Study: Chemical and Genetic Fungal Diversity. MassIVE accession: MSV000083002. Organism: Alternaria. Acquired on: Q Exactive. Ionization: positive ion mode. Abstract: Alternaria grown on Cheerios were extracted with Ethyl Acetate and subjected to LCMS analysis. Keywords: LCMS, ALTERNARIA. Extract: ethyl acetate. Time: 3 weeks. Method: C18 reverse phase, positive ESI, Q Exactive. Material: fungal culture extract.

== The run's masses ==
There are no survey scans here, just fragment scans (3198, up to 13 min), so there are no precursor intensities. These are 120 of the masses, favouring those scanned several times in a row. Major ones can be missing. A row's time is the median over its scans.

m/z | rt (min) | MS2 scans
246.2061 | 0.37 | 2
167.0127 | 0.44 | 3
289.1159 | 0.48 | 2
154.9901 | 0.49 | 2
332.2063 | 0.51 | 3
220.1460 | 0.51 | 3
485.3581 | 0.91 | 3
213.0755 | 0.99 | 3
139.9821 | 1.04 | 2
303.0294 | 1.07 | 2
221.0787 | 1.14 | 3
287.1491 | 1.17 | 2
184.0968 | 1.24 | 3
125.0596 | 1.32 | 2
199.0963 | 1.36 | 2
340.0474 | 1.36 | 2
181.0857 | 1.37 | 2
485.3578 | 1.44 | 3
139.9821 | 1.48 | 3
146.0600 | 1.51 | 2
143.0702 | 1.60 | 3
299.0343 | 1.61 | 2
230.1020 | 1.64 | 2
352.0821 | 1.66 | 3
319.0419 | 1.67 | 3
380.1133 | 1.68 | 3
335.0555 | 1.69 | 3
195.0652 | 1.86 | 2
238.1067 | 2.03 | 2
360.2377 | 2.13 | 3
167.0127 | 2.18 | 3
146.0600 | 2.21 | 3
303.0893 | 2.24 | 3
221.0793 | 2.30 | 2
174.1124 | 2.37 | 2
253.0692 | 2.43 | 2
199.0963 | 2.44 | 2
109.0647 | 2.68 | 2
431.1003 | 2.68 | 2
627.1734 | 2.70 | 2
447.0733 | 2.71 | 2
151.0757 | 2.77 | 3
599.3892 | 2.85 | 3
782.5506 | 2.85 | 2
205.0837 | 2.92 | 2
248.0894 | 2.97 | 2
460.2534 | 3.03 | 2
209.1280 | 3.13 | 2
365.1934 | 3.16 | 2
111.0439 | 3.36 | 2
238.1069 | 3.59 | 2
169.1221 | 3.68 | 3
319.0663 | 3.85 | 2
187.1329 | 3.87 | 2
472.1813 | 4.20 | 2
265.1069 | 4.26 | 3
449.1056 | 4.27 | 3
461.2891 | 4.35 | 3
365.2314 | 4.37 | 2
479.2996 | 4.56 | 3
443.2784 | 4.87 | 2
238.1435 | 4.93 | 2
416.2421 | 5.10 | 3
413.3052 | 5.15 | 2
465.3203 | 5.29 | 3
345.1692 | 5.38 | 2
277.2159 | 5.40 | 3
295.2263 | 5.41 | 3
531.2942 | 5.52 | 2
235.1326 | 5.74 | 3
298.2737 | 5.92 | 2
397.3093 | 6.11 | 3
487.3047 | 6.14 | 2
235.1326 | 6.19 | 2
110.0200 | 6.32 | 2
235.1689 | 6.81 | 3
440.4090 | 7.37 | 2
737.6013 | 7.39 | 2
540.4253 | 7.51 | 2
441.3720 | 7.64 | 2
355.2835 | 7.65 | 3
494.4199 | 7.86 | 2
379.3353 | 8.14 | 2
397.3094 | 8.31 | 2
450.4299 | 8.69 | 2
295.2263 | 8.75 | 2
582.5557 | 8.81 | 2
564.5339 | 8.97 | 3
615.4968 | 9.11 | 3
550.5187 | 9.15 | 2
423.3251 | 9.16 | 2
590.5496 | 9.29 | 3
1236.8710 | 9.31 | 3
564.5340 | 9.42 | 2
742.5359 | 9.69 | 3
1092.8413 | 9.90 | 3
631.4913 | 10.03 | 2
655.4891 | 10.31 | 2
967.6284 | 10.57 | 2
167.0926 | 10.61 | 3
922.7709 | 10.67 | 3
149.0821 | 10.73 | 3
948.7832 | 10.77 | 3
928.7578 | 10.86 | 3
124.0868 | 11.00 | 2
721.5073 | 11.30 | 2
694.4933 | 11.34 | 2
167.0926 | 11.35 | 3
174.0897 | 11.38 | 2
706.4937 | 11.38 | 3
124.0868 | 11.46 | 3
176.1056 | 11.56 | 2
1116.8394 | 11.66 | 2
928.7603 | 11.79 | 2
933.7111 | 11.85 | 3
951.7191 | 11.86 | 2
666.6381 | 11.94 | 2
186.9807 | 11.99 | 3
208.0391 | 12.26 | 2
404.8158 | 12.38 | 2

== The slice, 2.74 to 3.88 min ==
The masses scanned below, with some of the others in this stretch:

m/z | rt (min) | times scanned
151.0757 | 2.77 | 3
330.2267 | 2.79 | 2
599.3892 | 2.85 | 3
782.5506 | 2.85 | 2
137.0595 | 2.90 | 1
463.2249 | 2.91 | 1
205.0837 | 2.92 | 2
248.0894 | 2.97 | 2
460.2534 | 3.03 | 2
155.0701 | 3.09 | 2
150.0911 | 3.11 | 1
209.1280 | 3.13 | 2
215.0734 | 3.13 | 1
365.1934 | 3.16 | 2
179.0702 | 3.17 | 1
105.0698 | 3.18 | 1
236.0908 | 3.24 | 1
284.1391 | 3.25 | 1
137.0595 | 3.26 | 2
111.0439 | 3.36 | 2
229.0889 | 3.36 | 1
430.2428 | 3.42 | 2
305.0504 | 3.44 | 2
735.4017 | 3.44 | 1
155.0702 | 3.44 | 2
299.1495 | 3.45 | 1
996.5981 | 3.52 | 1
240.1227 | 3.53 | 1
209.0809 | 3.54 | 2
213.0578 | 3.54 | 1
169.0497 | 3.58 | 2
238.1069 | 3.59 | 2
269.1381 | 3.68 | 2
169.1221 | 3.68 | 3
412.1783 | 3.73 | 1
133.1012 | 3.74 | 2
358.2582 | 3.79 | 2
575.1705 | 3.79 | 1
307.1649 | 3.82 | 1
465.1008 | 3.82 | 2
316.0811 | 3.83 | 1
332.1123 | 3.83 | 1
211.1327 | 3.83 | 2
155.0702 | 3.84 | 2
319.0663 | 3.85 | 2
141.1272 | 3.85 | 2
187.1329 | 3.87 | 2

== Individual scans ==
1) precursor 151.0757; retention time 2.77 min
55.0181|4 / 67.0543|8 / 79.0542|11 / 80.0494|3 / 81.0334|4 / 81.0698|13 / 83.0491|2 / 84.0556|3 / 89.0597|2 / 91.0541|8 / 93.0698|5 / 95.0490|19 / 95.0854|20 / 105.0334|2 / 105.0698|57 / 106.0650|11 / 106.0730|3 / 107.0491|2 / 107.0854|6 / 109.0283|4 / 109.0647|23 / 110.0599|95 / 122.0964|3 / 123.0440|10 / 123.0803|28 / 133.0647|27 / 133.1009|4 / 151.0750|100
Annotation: The ion is C9H11O2+. (p = 1.00).
Peak formulas, by exact mass:
151.0750 = C9H11O2+ (precursor)
133.0647 = C9H9O+ loss of H2O
123.0803 = C8H11O+ loss of CO
123.0440 = C7H7O2+ loss of C2H4
109.0647 = C7H9O+ loss of C2H2O
107.0854 = C8H11+ loss of CO2
105.0698 = C8H9+ loss of CH2O2
95.0854 = C7H11+ loss of C2O2
95.0490 = C6H7O+ loss of C3H4O
93.0698 = C7H9+ loss of C2H2O2
91.0541 = C7H7+ loss of C2H4O2
81.0698 = C6H9+ loss of C3H2O2
79.0542 = C6H7+ loss of C3H4O2
67.0543 = C5H7+ loss of C4H4O2

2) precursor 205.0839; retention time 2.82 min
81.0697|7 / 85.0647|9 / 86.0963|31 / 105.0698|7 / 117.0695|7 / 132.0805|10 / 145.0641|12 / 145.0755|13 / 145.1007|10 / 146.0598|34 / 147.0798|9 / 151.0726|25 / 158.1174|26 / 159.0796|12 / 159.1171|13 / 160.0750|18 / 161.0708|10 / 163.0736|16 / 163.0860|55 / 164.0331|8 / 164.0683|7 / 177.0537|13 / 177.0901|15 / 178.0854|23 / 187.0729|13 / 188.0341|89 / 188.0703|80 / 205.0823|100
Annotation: Neutral losses: H2O to 187.0729, CO to 177.0901, C2H4 to 177.0537, C2H2O to 163.0736. By mass alone: 163.0860 C9H11N2O+, 160.0750 C10H10NO+, 147.0798 C10H11O+, 145.1007 C11H13+, 145.0755 C9H9N2+, 145.0641 C10H9O+, 132.0805 C9H10N+, 117.0695 C9H9+, 105.0698 C8H9+, 86.0963 C5H12N+, 85.0647 C5H9O+, 81.0697 C6H9+. Commonly read as 86.0963 (leucine or isoleucine immonium), though other structures fit. No formula scored well. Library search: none.

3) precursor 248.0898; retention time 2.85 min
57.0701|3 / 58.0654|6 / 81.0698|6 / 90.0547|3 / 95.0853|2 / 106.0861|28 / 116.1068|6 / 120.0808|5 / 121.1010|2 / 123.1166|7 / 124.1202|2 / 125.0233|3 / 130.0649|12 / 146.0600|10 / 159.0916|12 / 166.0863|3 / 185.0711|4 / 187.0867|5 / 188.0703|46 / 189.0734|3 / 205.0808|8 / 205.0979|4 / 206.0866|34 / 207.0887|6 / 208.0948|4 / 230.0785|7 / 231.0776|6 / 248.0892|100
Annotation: Ion C11H15NNaO4+, likely [M+Na]+ of C11H15NO4; structure open. A better scan would help confirm this. (p = 0.70).
Peak formulas, by exact mass:
248.0892 = C11H15NNaO4+ (precursor)
230.0785 = C11H13NNaO3+ loss of H2O
188.0703 = C11H10NO2+
166.0863 = C9H12NO2+ loss of C2H3NaO2
146.0600 = C9H8NO+
130.0649 = C9H8N+
125.0233 = C6H5O3+
123.1166 = C9H15+
121.1010 = C9H13+
120.0808 = C8H10N+
106.0861 = C4H12NO2+
95.0853 = C7H11+
90.0547 = C3H8NO2+
81.0698 = C6H9+
58.0654 = C3H8N+
57.0701 = C4H9+

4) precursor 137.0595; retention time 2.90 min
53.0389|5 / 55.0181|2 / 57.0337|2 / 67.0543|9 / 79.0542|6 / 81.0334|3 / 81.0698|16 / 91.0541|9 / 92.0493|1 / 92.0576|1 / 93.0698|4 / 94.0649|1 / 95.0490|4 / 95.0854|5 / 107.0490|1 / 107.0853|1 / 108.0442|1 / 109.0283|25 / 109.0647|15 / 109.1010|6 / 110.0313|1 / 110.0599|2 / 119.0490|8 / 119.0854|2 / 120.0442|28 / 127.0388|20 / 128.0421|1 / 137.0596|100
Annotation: The ion is C8H9O2+. (p = 1.00).
Peak formulas, by exact mass:
137.0596 = C8H9O2+ (precursor)
119.0490 = C8H7O+ loss of H2O
109.0647 = C7H9O+ loss of CO
109.0283 = C6H5O2+ loss of C2H4
95.0490 = C6H7O+ loss of C2H2O
93.0698 = C7H9+ loss of CO2
91.0541 = C7H7+ loss of CH2O2
81.0698 = C6H9+ loss of C2O2
81.0334 = C5H5O+ loss of C3H4O
79.0542 = C6H7+ loss of C2H2O2
67.0543 = C5H7+ loss of C3H2O2
57.0337 = C3H5O+ loss of C5H4O
55.0181 = C3H3O+ loss of C5H6O
53.0389 = C4H5+ loss of C4H4O2
Structure candidates for C8H10O3 [M+H-H2O]+, most likely first:
Hydroxytyrosol, OCCc1ccc(O)c(O)c1 12%
other 88%

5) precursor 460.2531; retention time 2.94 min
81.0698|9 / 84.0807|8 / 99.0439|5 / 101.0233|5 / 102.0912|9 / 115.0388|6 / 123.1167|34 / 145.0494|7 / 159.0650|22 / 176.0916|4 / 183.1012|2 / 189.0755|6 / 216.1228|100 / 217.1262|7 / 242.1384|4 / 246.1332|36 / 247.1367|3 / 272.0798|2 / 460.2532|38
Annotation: Tentative composition C22H38NO9+. (p = 0.87).
Peak formulas, by exact mass:
460.2532 = C22H38NO9+ (precursor)
246.1332 = C11H20NO5+
242.1384 = C12H20NO4+
216.1228 = C10H18NO4+
189.0755 = C8H13O5+
176.0916 = C7H14NO4+
159.0650 = C7H11O4+
145.0494 = C6H9O4+
123.1167 = C9H15+
115.0388 = C5H7O3+
102.0912 = C5H12NO+
101.0233 = C4H5O3+
99.0439 = C5H7O2+
84.0807 = C5H10N+
81.0698 = C6H9+

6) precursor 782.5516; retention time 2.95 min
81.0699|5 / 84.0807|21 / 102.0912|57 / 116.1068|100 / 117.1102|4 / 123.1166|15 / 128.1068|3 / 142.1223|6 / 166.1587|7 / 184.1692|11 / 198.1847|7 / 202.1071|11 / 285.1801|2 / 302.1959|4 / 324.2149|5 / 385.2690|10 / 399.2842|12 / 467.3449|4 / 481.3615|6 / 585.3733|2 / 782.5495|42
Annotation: By mass alone: 166.1587 C11H20N+, 142.1223 C8H16NO+, 123.1166 C9H15+, 116.1068 C6H14NO+, 102.0912 C5H12NO+, 84.0807 C5H10N+, 81.0699 C6H9+. Commonly read as 84.0807 (lysine or pipecolate immonium), though other structures fit. No formula scored well. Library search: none.

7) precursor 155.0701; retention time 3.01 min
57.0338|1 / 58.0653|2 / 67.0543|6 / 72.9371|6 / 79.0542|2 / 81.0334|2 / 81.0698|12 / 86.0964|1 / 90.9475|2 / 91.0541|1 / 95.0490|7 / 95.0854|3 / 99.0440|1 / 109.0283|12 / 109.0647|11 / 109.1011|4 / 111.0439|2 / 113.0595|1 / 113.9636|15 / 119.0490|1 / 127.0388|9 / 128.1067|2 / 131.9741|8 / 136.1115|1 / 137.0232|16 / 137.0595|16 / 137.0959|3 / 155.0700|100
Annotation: Tentative composition C8H11O3+. (p = 0.59).
Peak formulas, by exact mass:
155.0700 = C8H11O3+ (precursor)
137.0595 = C8H9O2+ loss of H2O
127.0388 = C6H7O3+ loss of C2H4
119.0490 = C8H7O+ loss of 2 H2O
113.0595 = C6H9O2+ loss of C2H2O
111.0439 = C6H7O2+ loss of C2H4O
109.0647 = C7H9O+ loss of CH2O2
109.0283 = C6H5O2+ loss of C2H6O
99.0440 = C5H7O2+ loss of C3H4O
95.0490 = C6H7O+ loss of C2H4O2
91.0541 = C7H7+ loss of CH2O2 + H2O
81.0698 = C6H9+ loss of C2H2O3
81.0334 = C5H5O+ loss of C3H6O2
79.0542 = C6H7+ loss of C2H4O3
67.0543 = C5H7+ loss of C3H4O3
57.0338 = C3H5O+ loss of C5H6O2

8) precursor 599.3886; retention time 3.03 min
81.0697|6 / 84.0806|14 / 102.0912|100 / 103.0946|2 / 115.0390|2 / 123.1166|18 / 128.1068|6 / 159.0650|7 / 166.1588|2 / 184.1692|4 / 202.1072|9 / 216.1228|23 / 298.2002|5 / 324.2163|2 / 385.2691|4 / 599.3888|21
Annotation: By mass alone: 159.0650 C7H11O4+, 128.1068 C7H14NO+, 123.1166 C9H15+, 102.0912 C5H12NO+, 84.0806 C5H10N+, 81.0697 C6H9+. Ranked ion formulas (unconfirmed): C31H55N2O9+ 0.44. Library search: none.

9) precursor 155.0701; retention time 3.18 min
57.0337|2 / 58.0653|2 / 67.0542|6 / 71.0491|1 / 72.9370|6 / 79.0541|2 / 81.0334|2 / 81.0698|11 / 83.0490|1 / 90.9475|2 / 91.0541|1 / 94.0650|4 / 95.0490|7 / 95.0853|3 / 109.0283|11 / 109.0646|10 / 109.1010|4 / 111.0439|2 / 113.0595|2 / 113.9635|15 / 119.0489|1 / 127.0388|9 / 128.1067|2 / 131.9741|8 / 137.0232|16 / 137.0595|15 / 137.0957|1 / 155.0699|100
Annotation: Ion C8H11O3+, likely [M+H]+ of C8H10O3; structure open. (p = 0.79).
Peak formulas, by exact mass:
155.0699 = C8H11O3+ (precursor)
137.0595 = C8H9O2+ loss of H2O
127.0388 = C6H7O3+ loss of C2H4
119.0489 = C8H7O+ loss of 2 H2O
113.0595 = C6H9O2+ loss of C2H2O
111.0439 = C6H7O2+ loss of C2H4O
109.0646 = C7H9O+ loss of CH2O2
109.0283 = C6H5O2+ loss of C2H6O
95.0490 = C6H7O+ loss of C2H4O2
91.0541 = C7H7+ loss of CH2O2 + H2O
83.0490 = C5H7O+ loss of C3H4O2
81.0698 = C6H9+ loss of C2H2O3
81.0334 = C5H5O+ loss of C3H6O2
79.0541 = C6H7+ loss of C2H4O3
71.0491 = C4H7O+ loss of C4H4O2
67.0542 = C5H7+ loss of C3H4O3
57.0337 = C3H5O+ loss of C5H6O2

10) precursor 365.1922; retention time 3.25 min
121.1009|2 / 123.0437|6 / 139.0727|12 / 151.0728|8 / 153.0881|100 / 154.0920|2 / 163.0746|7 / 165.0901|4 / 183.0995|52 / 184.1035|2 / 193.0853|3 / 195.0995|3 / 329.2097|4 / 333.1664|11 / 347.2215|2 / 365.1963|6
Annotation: Tentative composition C18H30NaO6+. A better scan would help confirm this. (p = 0.81).
Peak formulas, by exact mass:
365.1963 = C18H30NaO6+ (precursor)
333.1664 = C17H26NaO5+ loss of CH4O
183.0995 = C8H16NaO3+
165.0901 = C10H13O2+
163.0746 = C10H11O2+
153.0881 = C7H14NaO2+
151.0728 = C7H12NaO2+
139.0727 = C6H12NaO2+
123.0437 = C7H7O2+

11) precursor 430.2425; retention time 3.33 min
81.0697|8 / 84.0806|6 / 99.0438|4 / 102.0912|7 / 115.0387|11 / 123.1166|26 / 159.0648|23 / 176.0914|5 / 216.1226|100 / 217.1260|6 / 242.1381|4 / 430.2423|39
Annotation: [M+H]+ of C21H35NO8, probably COC(=O)CCC(=O)OCCN1C(C)(C)CC(OC(=O)CCC(=O)OC)CC1(C)C. (p = 0.78). Likely class: Carboxylic acids and derivatives.
Peak formulas, by exact mass:
430.2423 = C21H36NO8+ (precursor)
242.1381 = C12H20NO4+
216.1226 = C10H18NO4+
176.0914 = C7H14NO4+
159.0648 = C7H11O4+
123.1166 = C9H15+
115.0387 = C5H7O3+
102.0912 = C5H12NO+
84.0806 = C5H10N+ tetrahydropyridinium (piperidine type)
81.0697 = C6H9+
Structure candidates for C21H35NO8 [M+H]+, most likely first:
COC(=O)CCC(=O)OCCN1C(C)(C)CC(OC(=O)CCC(=O)OC)CC1(C)C 78%
other 22%

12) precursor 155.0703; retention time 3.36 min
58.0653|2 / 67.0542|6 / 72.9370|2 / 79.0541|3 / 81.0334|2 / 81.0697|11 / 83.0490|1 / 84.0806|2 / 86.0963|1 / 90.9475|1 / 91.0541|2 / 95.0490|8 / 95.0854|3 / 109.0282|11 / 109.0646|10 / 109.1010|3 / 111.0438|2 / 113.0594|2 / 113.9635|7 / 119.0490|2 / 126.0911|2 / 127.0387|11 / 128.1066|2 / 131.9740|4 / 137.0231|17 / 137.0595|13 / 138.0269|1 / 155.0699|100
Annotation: Neutral losses: H2O to 137.0595, C2H4 to 127.0387, C2H6O to 109.0282, C2H2O3 to 81.0697. By mass alone: 127.0387 C6H7O3+, 113.0594 C6H9O2+, 111.0438 C6H7O2+, 109.0646 C7H9O+, 109.0282 C6H5O2+, 95.0854 C7H11+, 95.0490 C6H7O+, 91.0541 C7H7+, 83.0490 C5H7O+, 81.0697 C6H9+, 81.0334 C5H5O+, 79.0541 C6H7+, 67.0542 C5H7+. No formula scored well. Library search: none.

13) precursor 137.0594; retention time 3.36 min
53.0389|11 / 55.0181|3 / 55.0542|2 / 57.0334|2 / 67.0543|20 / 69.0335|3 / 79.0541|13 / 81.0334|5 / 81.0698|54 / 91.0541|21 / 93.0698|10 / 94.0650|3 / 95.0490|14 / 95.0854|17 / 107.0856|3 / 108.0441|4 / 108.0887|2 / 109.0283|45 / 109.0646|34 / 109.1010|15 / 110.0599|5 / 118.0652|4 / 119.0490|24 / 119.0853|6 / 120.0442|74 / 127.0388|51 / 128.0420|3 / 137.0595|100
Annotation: The ion is C8H9O2+. (p = 1.00).
Peak formulas, by exact mass:
137.0595 = C8H9O2+ (precursor)
119.0490 = C8H7O+ loss of H2O
109.0646 = C7H9O+ loss of CO
109.0283 = C6H5O2+ loss of C2H4
95.0490 = C6H7O+ loss of C2H2O
93.0698 = C7H9+ loss of CO2
91.0541 = C7H7+ loss of CH2O2
81.0698 = C6H9+ loss of C2O2
81.0334 = C5H5O+ loss of C3H4O
79.0541 = C6H7+ loss of C2H2O2
69.0335 = C4H5O+ loss of C4H4O
67.0543 = C5H7+ loss of C3H2O2
55.0181 = C3H3O+ loss of C5H6O
53.0389 = C4H5+ loss of C4H4O2

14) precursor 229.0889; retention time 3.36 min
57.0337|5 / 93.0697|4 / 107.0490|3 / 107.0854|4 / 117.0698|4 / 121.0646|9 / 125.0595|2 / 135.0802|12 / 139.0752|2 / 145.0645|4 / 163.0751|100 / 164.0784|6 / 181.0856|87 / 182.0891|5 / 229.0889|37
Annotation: Ion C11H17O3S+, likely [M+H]+ of C11H16O3S; structure open. (p = 0.86).
Peak formulas, by exact mass:
229.0889 = C11H17O3S+ (precursor)
181.0856 = C10H13O3+ loss of CH4S
163.0751 = C10H11O2+
135.0802 = C9H11O+ loss of C2H6O2S
121.0646 = C8H9O+
117.0698 = C9H9+
93.0697 = C7H9+
57.0337 = C3H5O+

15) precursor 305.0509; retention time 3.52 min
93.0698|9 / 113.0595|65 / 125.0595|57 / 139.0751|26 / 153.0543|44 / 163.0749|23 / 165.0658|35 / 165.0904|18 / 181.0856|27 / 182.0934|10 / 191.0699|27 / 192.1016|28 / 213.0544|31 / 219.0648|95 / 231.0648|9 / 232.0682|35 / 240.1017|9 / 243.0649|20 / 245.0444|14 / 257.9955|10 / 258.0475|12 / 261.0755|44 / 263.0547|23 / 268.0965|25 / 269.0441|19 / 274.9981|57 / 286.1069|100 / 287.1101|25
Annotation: By mass alone: 113.0595 C6H9O2+, 93.0698 C7H9+. No formula scored well. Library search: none.

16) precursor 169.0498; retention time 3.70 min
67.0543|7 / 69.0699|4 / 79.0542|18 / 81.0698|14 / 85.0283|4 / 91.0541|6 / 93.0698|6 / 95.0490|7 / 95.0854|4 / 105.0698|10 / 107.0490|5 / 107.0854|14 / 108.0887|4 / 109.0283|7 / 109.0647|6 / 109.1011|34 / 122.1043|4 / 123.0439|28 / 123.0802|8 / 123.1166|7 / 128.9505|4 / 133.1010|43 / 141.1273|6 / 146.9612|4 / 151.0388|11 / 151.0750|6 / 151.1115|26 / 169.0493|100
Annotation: Ion C8H9O4+, likely [M+H]+ of C8H8O4; structure open.

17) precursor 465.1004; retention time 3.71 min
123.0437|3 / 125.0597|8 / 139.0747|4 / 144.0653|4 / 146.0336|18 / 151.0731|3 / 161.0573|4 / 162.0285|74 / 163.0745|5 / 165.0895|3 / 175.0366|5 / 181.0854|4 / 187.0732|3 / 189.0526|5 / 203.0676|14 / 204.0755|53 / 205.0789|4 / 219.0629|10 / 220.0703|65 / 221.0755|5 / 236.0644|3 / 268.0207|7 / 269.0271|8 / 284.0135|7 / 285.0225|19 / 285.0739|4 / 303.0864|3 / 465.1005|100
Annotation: By mass alone: 144.0653 C6H10NO3+, 125.0597 C7H9O2+. No formula scored well. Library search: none.

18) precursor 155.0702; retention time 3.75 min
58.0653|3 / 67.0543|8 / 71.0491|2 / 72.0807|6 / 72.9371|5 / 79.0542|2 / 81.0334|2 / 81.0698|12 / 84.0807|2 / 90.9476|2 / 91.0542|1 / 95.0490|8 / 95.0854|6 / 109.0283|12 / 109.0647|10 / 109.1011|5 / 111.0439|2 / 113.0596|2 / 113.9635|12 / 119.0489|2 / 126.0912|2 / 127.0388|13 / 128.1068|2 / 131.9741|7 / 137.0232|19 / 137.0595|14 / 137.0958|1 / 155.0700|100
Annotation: The ion is C8H11O3+. May be an in-source fragment. (p = 0.98).
Peak formulas, by exact mass:
155.0700 = C8H11O3+ (precursor)
137.0595 = C8H9O2+ loss of H2O
127.0388 = C6H7O3+ loss of C2H4
119.0489 = C8H7O+ loss of 2 H2O
113.0596 = C6H9O2+ loss of C2H2O
111.0439 = C6H7O2+ loss of C2H4O
109.0647 = C7H9O+ loss of CH2O2
109.0283 = C6H5O2+ loss of C2H6O
95.0490 = C6H7O+ loss of C2H4O2
91.0542 = C7H7+ loss of CH2O2 + H2O
81.0698 = C6H9+ loss of C2H2O3
81.0334 = C5H5O+ loss of C3H6O2
79.0542 = C6H7+ loss of C2H4O3
71.0491 = C4H7O+ loss of C4H4O2
67.0543 = C5H7+ loss of C3H4O3

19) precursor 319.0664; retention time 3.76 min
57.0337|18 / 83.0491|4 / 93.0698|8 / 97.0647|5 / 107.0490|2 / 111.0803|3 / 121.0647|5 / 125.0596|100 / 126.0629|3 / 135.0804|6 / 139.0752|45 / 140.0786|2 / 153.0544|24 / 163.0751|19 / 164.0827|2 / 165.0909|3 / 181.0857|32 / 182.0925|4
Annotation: By mass alone: 153.0544 C8H9O3+, 125.0596 C7H9O2+, 93.0698 C7H9+, 57.0337 C3H5O+. Ranked ion formulas (unconfirmed): C12H15O10+ 0.24. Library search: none.

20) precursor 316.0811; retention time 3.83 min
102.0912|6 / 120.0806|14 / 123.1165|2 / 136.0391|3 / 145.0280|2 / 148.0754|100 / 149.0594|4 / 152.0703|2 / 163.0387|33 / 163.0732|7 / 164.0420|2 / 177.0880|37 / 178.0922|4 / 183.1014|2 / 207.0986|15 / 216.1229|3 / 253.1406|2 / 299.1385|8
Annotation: By mass alone: 120.0806 C8H10N+, 102.0912 C5H12NO+. No formula scored well. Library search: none.

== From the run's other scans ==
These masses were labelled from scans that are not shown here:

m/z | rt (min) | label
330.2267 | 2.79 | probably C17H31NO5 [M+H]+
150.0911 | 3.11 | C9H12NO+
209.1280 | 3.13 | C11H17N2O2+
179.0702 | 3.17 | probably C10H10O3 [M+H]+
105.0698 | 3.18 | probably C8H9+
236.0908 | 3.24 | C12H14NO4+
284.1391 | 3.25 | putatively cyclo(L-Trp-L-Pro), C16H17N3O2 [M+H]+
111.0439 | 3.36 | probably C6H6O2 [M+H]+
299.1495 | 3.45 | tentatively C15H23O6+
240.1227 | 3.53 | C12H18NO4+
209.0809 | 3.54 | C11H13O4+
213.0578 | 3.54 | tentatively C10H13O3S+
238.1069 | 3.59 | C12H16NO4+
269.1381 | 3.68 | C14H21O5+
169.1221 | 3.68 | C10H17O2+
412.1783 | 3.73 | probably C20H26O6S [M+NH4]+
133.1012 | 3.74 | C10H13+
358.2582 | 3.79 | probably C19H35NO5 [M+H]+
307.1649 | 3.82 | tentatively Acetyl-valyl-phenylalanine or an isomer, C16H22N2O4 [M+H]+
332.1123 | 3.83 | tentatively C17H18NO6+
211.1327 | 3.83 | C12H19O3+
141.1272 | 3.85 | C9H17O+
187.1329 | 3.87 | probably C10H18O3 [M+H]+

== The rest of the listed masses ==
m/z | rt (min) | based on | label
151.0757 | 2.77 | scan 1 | C9H11O2+
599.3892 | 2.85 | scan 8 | unassigned
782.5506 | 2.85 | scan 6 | unassigned
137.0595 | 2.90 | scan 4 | C8H9O2+
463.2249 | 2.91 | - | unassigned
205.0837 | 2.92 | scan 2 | unassigned
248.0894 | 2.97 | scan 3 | probably C11H15NO4 [M+Na]+
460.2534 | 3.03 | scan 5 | tentatively C22H38NO9+
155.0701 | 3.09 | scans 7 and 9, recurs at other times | probably C8H10O3 [M+H]+ (perhaps background, or a peak's tail)
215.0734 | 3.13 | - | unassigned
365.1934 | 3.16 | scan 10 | tentatively C18H30NaO6+
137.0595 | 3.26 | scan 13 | C8H9O2+
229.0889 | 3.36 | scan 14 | probably C11H16O3S [M+H]+
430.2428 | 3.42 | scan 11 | likely COC(=O)CCC(=O)OCCN1C(C)(C)CC(OC(=O)CCC(=O)OC)CC1(C)C, C21H35NO8 [M+H]+, usually a lab contaminant
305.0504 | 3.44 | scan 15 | unassigned
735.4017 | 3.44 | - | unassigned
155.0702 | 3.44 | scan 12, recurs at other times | unassigned (perhaps background, or a peak's tail)
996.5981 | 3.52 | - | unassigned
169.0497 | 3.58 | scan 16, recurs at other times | probably C8H8O4 [M+H]+ (perhaps background, or a peak's tail)
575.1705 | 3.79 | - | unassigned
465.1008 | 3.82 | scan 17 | unassigned
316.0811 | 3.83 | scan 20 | unassigned
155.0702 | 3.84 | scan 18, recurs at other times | C8H11O3+ (perhaps background, or a peak's tail)
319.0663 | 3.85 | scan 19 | unassigned